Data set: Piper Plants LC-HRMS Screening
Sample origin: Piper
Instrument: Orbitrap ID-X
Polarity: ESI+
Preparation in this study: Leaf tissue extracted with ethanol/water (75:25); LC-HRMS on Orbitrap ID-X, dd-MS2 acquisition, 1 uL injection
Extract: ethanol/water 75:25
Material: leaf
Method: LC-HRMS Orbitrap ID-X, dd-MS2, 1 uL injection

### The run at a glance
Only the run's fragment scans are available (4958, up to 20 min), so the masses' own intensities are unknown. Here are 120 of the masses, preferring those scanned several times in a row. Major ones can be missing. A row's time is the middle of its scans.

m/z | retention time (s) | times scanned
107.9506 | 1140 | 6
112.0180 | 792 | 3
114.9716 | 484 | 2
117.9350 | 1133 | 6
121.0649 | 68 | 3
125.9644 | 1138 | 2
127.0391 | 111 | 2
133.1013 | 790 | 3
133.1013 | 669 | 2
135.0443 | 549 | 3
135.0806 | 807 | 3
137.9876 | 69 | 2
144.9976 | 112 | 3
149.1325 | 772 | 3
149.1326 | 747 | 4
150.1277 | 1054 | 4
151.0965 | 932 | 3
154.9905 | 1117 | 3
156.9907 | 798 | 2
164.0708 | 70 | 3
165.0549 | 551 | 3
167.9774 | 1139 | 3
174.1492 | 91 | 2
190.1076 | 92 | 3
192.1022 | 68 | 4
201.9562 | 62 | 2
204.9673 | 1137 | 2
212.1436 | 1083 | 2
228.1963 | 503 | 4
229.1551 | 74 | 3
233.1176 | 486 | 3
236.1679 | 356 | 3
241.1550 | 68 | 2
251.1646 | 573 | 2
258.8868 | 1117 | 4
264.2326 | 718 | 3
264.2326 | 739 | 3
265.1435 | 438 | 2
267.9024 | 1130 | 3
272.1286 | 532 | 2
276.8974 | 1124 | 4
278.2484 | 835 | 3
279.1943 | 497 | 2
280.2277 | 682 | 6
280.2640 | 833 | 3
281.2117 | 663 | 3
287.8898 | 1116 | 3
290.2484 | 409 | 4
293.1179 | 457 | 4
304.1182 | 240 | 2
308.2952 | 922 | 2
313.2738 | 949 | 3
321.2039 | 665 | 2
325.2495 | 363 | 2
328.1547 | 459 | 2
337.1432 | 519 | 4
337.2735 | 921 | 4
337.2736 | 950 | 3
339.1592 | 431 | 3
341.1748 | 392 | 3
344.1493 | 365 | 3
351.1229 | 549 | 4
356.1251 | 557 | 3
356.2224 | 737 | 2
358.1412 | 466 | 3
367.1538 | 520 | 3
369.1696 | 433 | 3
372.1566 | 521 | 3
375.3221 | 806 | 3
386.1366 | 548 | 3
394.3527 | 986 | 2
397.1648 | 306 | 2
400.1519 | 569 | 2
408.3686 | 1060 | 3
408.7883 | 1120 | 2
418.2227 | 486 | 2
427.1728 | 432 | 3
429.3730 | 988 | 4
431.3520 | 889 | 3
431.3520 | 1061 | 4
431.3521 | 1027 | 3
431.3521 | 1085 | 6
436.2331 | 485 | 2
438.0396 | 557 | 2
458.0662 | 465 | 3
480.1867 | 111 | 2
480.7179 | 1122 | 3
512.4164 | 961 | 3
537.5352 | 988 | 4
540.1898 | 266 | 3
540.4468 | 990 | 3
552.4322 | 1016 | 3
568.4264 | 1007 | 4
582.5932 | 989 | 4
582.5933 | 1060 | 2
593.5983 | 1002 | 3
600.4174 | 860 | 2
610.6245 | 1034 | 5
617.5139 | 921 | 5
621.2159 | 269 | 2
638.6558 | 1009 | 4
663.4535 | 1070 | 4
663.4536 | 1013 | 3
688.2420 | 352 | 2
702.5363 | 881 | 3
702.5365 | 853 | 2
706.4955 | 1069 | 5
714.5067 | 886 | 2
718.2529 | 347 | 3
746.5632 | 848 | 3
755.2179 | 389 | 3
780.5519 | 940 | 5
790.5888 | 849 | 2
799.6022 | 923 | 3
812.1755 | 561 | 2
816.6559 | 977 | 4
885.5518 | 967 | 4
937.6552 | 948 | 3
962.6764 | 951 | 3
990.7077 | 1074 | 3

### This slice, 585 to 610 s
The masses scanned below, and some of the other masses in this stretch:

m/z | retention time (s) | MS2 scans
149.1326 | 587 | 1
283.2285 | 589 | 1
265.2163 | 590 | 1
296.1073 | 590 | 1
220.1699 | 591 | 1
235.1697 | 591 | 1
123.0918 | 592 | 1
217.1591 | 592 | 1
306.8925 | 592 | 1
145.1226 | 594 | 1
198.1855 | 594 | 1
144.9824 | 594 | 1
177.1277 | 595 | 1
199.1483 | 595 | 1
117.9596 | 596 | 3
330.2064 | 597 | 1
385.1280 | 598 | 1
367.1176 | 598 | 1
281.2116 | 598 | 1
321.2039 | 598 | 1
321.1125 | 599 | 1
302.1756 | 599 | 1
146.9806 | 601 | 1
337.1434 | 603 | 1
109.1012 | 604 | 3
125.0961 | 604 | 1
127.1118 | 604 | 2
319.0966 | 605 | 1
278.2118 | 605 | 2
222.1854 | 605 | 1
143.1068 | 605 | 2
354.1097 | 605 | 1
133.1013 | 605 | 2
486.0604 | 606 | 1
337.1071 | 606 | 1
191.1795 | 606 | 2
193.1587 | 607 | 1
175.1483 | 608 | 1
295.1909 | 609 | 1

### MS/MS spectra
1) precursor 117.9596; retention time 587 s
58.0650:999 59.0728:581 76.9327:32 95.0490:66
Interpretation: No confident match or formula.

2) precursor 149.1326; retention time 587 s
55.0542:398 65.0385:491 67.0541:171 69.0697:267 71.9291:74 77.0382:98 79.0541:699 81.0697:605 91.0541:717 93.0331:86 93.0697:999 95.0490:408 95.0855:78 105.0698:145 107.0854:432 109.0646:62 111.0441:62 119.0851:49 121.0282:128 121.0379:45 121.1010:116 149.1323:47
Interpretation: The ion is C11H17+.
Annotated peaks:
- 149.1323 C11H17+ precursor
- 121.1010 C9H13+
- 119.0851 C9H11+
- 107.0854 C8H11+
- 105.0698 C8H9+
- 95.0855 C7H11+
- 93.0697 C7H9+
- 91.0541 C7H7+
- 81.0697 C6H9+
- 79.0541 C6H7+
- 77.0382 C6H5+
- 69.0697 C5H9+
- 67.0541 C5H7+
- 65.0385 C5H5+
- 55.0542 C4H7+

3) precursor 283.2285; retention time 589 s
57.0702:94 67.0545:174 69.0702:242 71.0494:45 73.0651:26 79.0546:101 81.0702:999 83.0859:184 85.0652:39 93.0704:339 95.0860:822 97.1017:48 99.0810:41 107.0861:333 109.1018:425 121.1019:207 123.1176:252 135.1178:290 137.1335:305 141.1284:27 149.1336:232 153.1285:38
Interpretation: The ion is C17H31O3+.
Annotated peaks:
- 123.1176 C9H15+
- 121.1019 C9H13+
- 109.1018 C8H13+
- 107.0861 C8H11+
- 99.0810 C6H11O+
- 97.1017 C7H13+
- 95.0860 C7H11+
- 93.0704 C7H9+
- 83.0859 C6H11+
- 81.0702 C6H9+
- 79.0546 C6H7+
- 71.0494 C4H7O+
- 69.0702 C5H9+
- 67.0545 C5H7+
- 57.0702 C4H9+

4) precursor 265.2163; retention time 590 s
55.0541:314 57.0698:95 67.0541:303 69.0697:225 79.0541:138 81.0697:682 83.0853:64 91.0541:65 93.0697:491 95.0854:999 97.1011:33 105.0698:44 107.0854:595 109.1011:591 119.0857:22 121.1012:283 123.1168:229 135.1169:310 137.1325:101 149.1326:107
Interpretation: The ion is C17H29O2+.
Annotated peaks:
- 149.1326 C11H17+
- 137.1325 C10H17+
- 135.1169 C10H15+
- 123.1168 C9H15+
- 121.1012 C9H13+
- 109.1011 C8H13+
- 107.0854 C8H11+
- 105.0698 C8H9+
- 95.0854 C7H11+
- 93.0697 C7H9+
- 91.0541 C7H7+
- 83.0853 C6H11+
- 81.0697 C6H9+
- 79.0541 C6H7+
- 69.0697 C5H9+
- 67.0541 C5H7+
- 57.0698 C4H9+
- 55.0541 C4H7+

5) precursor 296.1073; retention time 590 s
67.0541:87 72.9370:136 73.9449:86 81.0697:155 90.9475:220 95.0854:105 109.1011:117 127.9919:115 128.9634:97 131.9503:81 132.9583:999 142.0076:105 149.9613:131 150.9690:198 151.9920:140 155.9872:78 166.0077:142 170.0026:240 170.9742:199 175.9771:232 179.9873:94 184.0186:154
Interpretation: Probably not a sample metabolite as such: iron adduct ion, FeC14H24O3+.

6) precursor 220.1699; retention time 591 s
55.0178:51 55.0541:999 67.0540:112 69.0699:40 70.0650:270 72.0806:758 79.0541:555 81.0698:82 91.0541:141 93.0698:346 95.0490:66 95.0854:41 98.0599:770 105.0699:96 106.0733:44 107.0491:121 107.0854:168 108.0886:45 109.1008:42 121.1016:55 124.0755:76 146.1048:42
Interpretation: The ion is C14H22NO+. Class: Pyrrolidines.
Annotated peaks:
- 124.0755 C7H10NO+
- 121.1016 C9H13+
- 109.1008 C8H13+
- 107.0854 C8H11+
- 107.0491 C7H7O+
- 105.0699 C8H9+
- 98.0599 C5H8NO+
- 95.0854 C7H11+
- 95.0490 C6H7O+
- 93.0698 C7H9+
- 91.0541 C7H7+
- 81.0698 C6H9+
- 79.0541 C6H7+
- 72.0806 C4H10N+
- 70.0650 C4H8N+
- 69.0699 C5H9+
- 67.0540 C5H7+
- 55.0541 C4H7+
- 55.0178 C3H3O+

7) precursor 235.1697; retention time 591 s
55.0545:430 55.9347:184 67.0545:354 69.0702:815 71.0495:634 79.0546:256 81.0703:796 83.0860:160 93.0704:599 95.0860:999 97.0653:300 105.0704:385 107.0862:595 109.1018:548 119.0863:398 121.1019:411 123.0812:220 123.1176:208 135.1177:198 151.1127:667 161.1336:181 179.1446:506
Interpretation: The ion is C15H23O2+.
Annotated peaks:
- 135.1177 C10H15+
- 123.1176 C9H15+
- 123.0812 C8H11O+
- 121.1019 C9H13+
- 119.0863 C9H11+
- 109.1018 C8H13+
- 107.0862 C8H11+
- 105.0704 C8H9+
- 97.0653 C6H9O+
- 95.0860 C7H11+
- 93.0704 C7H9+
- 83.0860 C6H11+
- 81.0703 C6H9+
- 79.0546 C6H7+
- 71.0495 C4H7O+
- 69.0702 C5H9+
- 67.0545 C5H7+
- 55.0545 C4H7+

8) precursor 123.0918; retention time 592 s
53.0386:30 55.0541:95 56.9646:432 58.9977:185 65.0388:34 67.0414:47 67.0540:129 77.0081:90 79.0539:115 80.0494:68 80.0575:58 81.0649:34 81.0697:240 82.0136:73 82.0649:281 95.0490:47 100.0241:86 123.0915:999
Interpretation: Fragments with one fitting formula: 82.0649 C5H8N+, 81.0697 C6H9+, 80.0494 C5H6N+, 79.0539 C6H7+, 67.0540 C5H7+, 65.0388 C5H5+, 55.0541 C4H7+, 53.0386 C4H5+.

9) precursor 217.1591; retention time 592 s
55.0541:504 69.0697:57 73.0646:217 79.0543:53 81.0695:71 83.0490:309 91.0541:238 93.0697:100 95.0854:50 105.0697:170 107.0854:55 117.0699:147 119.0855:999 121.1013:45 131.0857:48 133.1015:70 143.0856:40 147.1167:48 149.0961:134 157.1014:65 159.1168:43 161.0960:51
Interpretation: The ion is C15H21O+.
Annotated peaks:
- 161.0960 C11H13O+
- 159.1168 C12H15+
- 157.1014 C12H13+
- 149.0961 C10H13O+
- 147.1167 C11H15+
- 133.1015 C10H13+
- 131.0857 C10H11+
- 121.1013 C9H13+
- 119.0855 C9H11+
- 117.0699 C9H9+
- 107.0854 C8H11+
- 105.0697 C8H9+
- 95.0854 C7H11+
- 93.0697 C7H9+
- 91.0541 C7H7+
- 83.0490 C5H7O+
- 81.0695 C6H9+
- 79.0543 C6H7+
- 73.0646 C4H9O+
- 69.0697 C5H9+
- 55.0541 C4H7+

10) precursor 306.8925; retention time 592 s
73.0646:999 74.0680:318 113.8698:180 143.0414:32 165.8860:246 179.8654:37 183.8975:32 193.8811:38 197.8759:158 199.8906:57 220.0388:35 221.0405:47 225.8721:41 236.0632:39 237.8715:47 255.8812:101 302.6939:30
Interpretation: Likely inorganic or metal-containing ion.

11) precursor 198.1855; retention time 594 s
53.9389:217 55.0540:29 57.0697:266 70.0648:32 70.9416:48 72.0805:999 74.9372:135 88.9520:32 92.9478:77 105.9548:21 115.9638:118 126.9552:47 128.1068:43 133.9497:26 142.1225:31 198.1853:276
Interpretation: C12H24NO+; most likely C12H23NO as [M+H]+. No structure assigned.
Annotated peaks:
- 198.1853 C12H24NO+ precursor
- 128.1068 C7H14NO+
- 72.0805 C4H10N+
- 57.0697 C4H9+
Structure candidates for C12H23NO [M+H]+, most likely first:
- 1-pyrrolidin-1-yloctan-1-one, CCCCCCCC(=O)N1CCCC1 45%
- something else 55%

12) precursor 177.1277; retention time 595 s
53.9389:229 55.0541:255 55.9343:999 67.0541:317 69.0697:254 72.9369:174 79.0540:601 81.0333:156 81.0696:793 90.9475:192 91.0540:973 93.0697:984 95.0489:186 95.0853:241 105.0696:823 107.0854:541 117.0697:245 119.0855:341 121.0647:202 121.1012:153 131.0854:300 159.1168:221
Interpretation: The ion is C12H17O+.
Annotated peaks:
- 159.1168 C12H15+
- 131.0854 C10H11+
- 121.1012 C9H13+
- 121.0647 C8H9O+
- 119.0855 C9H11+
- 117.0697 C9H9+
- 107.0854 C8H11+
- 105.0696 C8H9+
- 95.0853 C7H11+
- 95.0489 C6H7O+
- 93.0697 C7H9+
- 91.0540 C7H7+
- 81.0696 C6H9+
- 81.0333 C5H5O+
- 79.0540 C6H7+
- 69.0697 C5H9+
- 67.0541 C5H7+
- 55.0541 C4H7+

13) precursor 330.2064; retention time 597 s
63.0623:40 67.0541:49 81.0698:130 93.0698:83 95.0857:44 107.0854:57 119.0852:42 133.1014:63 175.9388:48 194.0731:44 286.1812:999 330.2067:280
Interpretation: The ion is C20H28NO3+.

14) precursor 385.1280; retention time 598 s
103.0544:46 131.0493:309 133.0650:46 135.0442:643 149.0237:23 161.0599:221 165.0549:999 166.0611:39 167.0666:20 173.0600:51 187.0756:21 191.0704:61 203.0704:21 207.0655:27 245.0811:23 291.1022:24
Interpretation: Tentatively COc1cc(CC2C(=O)OCC2Cc2ccc3c(c2)OCO3)cc2c1OCO2 (C21H20O7, [M+H]+). Class: Furanoid lignans.
Annotated peaks:
- 191.0704 C11H11O3+
- 173.0600 C11H9O2+
- 165.0549 C9H9O3+
- 161.0599 C10H9O2+
- 135.0442 C8H7O2+
- 133.0650 C9H9O+
- 131.0493 C9H7O+
- 103.0544 C8H7+
Structure candidates for C21H20O7 [M+H]+, most likely first:
- COc1cc(CC2C(=O)OCC2Cc2ccc3c(c2)OCO3)cc2c1OCO2 63%
- something else 37%

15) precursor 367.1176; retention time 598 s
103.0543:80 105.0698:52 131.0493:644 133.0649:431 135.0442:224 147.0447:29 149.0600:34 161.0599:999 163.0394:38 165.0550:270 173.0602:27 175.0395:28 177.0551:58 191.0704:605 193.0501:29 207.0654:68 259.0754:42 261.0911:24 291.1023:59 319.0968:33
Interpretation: Elutes with scan 14, and together they fit one molecule, C21H20O7, as [M+H]+ there and [M+H-H2O]+ here. The ion is then C21H19O6+.
Annotated peaks:
- 319.0968 C20H15O4+
- 291.1023 C19H15O3+
- 259.0754 C18H11O2+
- 207.0654 C11H11O4+
- 193.0501 C10H9O4+
- 191.0704 C11H11O3+
- 177.0551 C10H9O3+
- 175.0395 C10H7O3+
- 173.0602 C11H9O2+
- 165.0550 C9H9O3+
- 163.0394 C9H7O3+
- 161.0599 C10H9O2+
- 149.0600 C9H9O2+
- 147.0447 C9H7O2+
- 135.0442 C8H7O2+
- 133.0649 C9H9O+
- 131.0493 C9H7O+
- 103.0543 C8H7+

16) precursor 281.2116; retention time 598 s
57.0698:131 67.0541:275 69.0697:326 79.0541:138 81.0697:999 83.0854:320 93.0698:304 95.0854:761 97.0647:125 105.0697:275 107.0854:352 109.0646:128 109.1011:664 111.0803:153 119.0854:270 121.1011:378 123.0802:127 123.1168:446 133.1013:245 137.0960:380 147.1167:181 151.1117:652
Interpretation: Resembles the [M+H-H2O]+ spectrum of FA 18:2;O (m/z 279.2319); the precursor differs by +O -CH2. 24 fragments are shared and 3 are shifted. Ion formula C17H29O3+. The scaffold is a hypothesis.
Annotated peaks:
- 151.1117 C10H15O+
- 147.1167 C11H15+
- 137.0960 C9H13O+
- 133.1013 C10H13+
- 123.1168 C9H15+
- 123.0802 C8H11O+
- 121.1011 C9H13+
- 119.0854 C9H11+
- 111.0803 C7H11O+
- 109.1011 C8H13+
- 109.0646 C7H9O+
- 107.0854 C8H11+
- 105.0697 C8H9+
- 97.0647 C6H9O+
- 95.0854 C7H11+
- 93.0698 C7H9+
- 83.0854 C6H11+
- 81.0697 C6H9+
- 79.0541 C6H7+
- 69.0697 C5H9+
- 67.0541 C5H7+
- 57.0698 C4H9+

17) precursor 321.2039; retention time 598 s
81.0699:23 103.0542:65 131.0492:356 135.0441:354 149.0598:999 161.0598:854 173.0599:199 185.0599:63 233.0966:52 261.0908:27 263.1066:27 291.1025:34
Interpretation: Fragments with one fitting formula: 103.0542 C8H7+.

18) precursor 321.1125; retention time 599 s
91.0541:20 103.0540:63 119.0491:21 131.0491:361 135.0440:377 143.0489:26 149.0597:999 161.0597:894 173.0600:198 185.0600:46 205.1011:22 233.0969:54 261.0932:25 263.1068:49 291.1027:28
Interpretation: The ion is C20H17O4+.
Annotated peaks:
- 263.1068 C18H15O2+
- 233.0969 C17H13O+
- 185.0600 C12H9O2+
- 173.0600 C11H9O2+
- 161.0597 C10H9O2+
- 149.0597 C9H9O2+
- 135.0440 C8H7O2+
- 131.0491 C9H7O+
- 103.0540 C8H7+

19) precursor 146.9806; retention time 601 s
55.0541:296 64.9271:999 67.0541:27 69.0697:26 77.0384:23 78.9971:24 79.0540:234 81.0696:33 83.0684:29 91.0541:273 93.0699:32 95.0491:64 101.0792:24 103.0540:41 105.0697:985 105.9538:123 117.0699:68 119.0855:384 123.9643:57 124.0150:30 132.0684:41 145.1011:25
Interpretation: Unassigned.

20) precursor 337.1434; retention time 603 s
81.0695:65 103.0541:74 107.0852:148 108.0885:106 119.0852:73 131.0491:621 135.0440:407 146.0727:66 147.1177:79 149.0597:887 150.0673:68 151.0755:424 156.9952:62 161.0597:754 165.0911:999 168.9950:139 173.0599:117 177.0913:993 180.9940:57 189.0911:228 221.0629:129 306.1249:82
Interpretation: The ion is C21H21O4+.
Annotated peaks:
- 189.0911 C12H13O2+
- 177.0913 C11H13O2+
- 173.0599 C11H9O2+
- 165.0911 C10H13O2+
- 161.0597 C10H9O2+
- 151.0755 C9H11O2+
- 149.0597 C9H9O2+
- 147.1177 C11H15+
- 135.0440 C8H7O2+
- 131.0491 C9H7O+
- 119.0852 C9H11+
- 107.0852 C8H11+
- 103.0541 C8H7+
- 81.0695 C6H9+

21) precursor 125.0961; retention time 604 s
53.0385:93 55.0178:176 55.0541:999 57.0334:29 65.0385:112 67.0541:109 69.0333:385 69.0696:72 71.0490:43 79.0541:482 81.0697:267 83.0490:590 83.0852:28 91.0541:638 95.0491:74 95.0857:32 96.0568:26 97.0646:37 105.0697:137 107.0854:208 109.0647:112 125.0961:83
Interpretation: The ion is C8H13O+.
Annotated peaks:
- 125.0961 C8H13O+ precursor
- 109.0647 C7H9O+
- 107.0854 C8H11+
- 95.0491 C6H7O+
- 91.0541 C7H7+
- 83.0490 C5H7O+
- 81.0697 C6H9+
- 79.0541 C6H7+
- 71.0490 C4H7O+
- 69.0696 C5H9+
- 69.0333 C4H5O+
- 67.0541 C5H7+
- 65.0385 C5H5+
- 55.0541 C4H7+
- 55.0178 C3H3O+
- 53.0385 C4H5+

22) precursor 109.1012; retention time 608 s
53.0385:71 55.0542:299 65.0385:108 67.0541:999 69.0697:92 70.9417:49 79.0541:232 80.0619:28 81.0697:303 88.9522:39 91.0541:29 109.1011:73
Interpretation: The ion is C8H13+.
Annotated peaks:
- 109.1011 C8H13+ precursor
- 81.0697 C6H9+
- 79.0541 C6H7+
- 69.0697 C5H9+
- 67.0541 C5H7+
- 65.0385 C5H5+
- 55.0542 C4H7+
- 53.0385 C4H5+

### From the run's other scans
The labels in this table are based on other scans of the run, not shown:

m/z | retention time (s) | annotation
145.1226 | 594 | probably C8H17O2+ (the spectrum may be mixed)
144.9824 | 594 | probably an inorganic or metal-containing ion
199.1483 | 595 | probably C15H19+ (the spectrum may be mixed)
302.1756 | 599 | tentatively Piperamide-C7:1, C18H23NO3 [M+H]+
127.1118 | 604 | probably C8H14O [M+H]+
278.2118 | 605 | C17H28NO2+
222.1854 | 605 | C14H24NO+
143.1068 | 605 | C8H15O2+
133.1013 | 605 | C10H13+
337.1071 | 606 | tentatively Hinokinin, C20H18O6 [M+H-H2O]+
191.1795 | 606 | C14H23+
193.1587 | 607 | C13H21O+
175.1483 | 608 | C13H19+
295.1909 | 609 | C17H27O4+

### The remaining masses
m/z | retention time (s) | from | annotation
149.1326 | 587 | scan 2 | C11H17+
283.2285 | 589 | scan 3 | C17H31O3+
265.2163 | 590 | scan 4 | C17H29O2+
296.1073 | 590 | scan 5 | probably an iron adduct ion
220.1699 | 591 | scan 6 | C14H22NO+
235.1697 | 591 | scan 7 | C15H23O2+
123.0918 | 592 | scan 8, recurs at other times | no label (perhaps background, or a peak's tail)
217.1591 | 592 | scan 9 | C15H21O+
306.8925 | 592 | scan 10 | probably an inorganic or metal-containing ion
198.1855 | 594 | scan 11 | probably C12H23NO [M+H]+
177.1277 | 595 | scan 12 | C12H17O+
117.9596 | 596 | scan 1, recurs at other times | no label (perhaps background, or a peak's tail)
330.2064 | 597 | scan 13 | probably C20H28NO3+
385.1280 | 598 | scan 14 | tentatively COc1cc(CC2C(=O)OCC2Cc2ccc3c(c2)OCO3)cc2c1OCO2, C21H20O7 [M+H]+
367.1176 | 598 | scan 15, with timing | probably [M+H-H2O]+ of the molecule that gives 385.1280 (C21H20O7)
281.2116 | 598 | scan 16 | C17H29O3+
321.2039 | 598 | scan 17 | no label
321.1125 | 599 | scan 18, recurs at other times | C20H17O4+ (perhaps background, or a peak's tail)
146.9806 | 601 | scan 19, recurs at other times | no label (perhaps background, or a peak's tail)
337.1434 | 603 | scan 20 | C21H21O4+
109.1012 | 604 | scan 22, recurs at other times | C8H13+ (perhaps background, or a peak's tail)
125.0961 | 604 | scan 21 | C8H13O+
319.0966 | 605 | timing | probably [M+H-2H2O]+ of the molecule that gives 337.1071 (tentatively Hinokinin)
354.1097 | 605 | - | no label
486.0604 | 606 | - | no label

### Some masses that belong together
- At 598 s, 2 masses probably come from one molecule, tentatively COc1cc(CC2C(=O)OCC2Cc2ccc3c(c2)OCO3)cc2c1OCO2 (C21H20O7): 385.1280 [M+H]+ and 367.1176 [M+H-H2O]+.
- At 606 s, 2 masses probably come from one molecule, tentatively Hinokinin (C20H18O6): 337.1071 [M+H-H2O]+ and 319.0966 [M+H-2H2O]+.